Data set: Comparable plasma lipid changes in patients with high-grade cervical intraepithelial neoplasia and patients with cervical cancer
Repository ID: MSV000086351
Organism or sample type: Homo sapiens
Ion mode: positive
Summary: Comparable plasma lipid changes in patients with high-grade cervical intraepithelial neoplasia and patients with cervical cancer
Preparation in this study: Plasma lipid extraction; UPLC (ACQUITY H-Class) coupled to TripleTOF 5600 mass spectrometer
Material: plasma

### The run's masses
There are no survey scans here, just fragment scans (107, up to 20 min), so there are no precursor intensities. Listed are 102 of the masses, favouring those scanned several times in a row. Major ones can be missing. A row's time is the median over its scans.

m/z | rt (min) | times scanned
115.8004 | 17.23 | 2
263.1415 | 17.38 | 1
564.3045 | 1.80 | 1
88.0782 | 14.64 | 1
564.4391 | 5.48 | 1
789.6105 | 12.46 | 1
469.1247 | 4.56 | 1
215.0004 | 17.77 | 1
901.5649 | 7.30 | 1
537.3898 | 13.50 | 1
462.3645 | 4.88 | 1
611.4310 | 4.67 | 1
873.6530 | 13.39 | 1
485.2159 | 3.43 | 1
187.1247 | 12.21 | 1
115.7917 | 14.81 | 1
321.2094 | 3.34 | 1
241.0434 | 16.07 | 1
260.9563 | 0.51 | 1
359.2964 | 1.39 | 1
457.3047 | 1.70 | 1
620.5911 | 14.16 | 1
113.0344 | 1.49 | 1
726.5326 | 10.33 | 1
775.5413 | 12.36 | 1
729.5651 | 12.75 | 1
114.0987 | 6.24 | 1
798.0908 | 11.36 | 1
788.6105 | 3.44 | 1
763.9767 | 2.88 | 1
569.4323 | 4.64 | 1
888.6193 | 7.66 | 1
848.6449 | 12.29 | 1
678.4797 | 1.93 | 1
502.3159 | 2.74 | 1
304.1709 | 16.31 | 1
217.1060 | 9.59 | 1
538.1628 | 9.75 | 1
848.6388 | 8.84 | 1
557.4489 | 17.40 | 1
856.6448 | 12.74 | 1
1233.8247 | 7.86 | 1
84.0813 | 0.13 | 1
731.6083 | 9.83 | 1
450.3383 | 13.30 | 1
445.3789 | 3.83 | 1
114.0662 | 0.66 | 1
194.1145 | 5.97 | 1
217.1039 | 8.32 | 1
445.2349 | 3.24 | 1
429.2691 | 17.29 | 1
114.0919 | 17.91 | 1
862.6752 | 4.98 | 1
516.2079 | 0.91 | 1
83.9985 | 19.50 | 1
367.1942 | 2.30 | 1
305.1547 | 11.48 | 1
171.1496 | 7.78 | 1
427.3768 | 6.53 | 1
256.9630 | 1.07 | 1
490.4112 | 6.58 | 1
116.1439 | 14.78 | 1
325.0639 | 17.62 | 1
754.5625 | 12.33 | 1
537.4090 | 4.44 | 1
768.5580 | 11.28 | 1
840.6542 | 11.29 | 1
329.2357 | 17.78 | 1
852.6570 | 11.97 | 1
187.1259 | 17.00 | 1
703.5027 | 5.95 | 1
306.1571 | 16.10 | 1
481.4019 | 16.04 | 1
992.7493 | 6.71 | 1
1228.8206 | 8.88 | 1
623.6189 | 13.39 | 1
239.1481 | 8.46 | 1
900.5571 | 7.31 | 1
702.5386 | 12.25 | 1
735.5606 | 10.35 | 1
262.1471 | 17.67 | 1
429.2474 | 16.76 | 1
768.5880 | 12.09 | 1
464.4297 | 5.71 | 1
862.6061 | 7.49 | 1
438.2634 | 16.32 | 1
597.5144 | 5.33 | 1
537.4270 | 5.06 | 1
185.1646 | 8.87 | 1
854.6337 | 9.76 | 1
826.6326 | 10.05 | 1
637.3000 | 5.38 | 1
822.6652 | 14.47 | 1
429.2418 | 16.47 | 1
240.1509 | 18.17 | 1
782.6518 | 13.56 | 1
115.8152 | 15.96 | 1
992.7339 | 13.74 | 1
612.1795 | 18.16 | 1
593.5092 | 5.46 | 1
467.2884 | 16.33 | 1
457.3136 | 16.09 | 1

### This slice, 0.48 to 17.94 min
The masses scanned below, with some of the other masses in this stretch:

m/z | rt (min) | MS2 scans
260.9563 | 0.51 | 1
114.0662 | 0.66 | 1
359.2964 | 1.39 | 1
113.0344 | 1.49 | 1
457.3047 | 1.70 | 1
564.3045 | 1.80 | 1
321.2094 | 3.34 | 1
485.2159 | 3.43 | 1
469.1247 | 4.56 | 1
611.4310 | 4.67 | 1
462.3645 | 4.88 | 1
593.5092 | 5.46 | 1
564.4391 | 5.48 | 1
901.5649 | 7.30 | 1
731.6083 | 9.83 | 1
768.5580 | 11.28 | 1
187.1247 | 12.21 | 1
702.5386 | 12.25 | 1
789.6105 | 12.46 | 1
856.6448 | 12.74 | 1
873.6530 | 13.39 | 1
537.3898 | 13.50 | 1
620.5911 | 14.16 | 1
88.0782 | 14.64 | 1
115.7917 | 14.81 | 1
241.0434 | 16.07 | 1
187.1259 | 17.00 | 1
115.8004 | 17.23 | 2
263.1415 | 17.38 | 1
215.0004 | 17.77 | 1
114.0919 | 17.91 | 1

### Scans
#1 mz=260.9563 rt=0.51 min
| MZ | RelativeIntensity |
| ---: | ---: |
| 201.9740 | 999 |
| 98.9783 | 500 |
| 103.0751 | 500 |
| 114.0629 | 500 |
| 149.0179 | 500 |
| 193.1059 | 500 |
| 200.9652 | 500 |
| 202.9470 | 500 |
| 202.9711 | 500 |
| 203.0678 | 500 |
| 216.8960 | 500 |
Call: Reads as inorganic or metal-containing ion. (p = 0.65)

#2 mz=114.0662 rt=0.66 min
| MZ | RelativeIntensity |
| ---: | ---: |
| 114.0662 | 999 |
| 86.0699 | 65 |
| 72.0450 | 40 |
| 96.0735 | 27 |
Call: Tentative composition C4H8N3O+.

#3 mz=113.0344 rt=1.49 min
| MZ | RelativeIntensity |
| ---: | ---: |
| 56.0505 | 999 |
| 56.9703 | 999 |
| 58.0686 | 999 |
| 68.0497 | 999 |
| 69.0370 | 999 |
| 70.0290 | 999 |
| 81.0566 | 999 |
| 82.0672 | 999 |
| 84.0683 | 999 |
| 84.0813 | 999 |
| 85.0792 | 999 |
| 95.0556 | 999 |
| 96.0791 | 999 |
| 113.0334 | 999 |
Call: Tentative composition C4H5N2O2+. The call may need more than this one scan.

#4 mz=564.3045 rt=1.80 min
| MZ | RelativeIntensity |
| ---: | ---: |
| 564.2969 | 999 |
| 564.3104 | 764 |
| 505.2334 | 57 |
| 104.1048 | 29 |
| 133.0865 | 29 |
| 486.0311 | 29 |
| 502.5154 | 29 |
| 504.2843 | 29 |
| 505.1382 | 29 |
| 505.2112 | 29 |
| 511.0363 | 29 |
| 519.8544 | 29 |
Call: Tentative composition C28H48NNaO7P+. This ion alone may not settle the call.

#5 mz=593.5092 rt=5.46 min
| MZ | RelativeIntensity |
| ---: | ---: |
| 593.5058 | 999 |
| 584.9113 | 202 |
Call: Reads as inorganic or metal-containing ion. This scan alone may not settle the call. (p = 0.78)

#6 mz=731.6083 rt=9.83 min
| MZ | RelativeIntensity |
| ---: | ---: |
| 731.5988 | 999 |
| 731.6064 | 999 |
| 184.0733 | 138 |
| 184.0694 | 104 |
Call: The ion is C41H84N2O6P+.

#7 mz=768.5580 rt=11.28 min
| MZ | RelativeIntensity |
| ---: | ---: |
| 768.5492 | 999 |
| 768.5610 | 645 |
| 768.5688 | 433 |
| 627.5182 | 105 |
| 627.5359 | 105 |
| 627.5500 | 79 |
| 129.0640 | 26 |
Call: Tentative composition C43H79NO8P+. (p = 0.51).
Peak assignments:
- 768.5610 C43H79NO8P+ precursor
- 768.5492 C43H79NO8P+ precursor
- 627.5359 C41H71O4+

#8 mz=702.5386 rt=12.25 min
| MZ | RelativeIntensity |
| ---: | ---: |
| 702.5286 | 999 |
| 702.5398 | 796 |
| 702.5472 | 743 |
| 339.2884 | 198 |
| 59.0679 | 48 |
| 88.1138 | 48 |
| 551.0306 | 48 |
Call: Tentative composition C39H77NO7P+. (p = 0.81).
Peak assignments:
- 702.5472 C39H77NO7P+ precursor
- 702.5398 C39H77NO7P+ precursor
- 339.2884 C21H39O3+

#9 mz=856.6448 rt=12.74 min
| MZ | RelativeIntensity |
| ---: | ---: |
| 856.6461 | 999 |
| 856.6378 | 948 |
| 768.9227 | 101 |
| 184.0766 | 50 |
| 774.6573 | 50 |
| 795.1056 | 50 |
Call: Tentative composition C48H91NO9P+.

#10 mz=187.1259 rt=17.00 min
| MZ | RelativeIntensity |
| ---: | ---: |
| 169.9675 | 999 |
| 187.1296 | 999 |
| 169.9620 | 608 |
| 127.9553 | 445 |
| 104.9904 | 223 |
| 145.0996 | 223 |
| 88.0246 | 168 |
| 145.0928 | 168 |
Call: Tentative composition C9H19N2S+. The call may need more than this one scan.

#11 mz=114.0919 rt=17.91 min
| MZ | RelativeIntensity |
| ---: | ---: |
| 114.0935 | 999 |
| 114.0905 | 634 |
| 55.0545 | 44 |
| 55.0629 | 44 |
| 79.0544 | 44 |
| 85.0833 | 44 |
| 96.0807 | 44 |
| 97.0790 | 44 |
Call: [M+H]+ of C6H11NO; best candidate, uncertain: Cyclohexanone oxime, ON=C1CCCCC1.

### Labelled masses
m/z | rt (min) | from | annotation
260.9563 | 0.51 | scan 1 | probably an inorganic or metal-containing ion
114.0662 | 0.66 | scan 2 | tentatively C4H8N3O+
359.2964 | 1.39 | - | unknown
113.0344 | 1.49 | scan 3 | tentatively C4H5N2O2+
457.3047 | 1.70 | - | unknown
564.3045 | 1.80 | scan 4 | tentatively C28H48NNaO7P+
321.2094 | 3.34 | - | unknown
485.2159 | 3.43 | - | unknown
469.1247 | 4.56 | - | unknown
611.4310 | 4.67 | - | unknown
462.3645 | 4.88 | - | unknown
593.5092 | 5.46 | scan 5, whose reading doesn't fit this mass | unknown
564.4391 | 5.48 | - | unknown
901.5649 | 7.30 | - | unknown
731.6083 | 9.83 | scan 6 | probably C41H84N2O6P+
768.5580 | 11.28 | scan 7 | tentatively C43H79NO8P+
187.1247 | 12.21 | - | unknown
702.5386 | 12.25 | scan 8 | tentatively C39H77NO7P+
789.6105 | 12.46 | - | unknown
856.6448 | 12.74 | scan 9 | tentatively C48H91NO9P+
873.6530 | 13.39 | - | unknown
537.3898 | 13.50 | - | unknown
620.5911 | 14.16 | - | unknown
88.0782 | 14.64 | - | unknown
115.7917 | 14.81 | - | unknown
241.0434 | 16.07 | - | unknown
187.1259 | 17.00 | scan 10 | tentatively C9H19N2S+
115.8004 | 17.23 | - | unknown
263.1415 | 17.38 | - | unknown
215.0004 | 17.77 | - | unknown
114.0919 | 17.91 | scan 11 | tentatively Cyclohexanone oxime, C6H11NO [M+H]+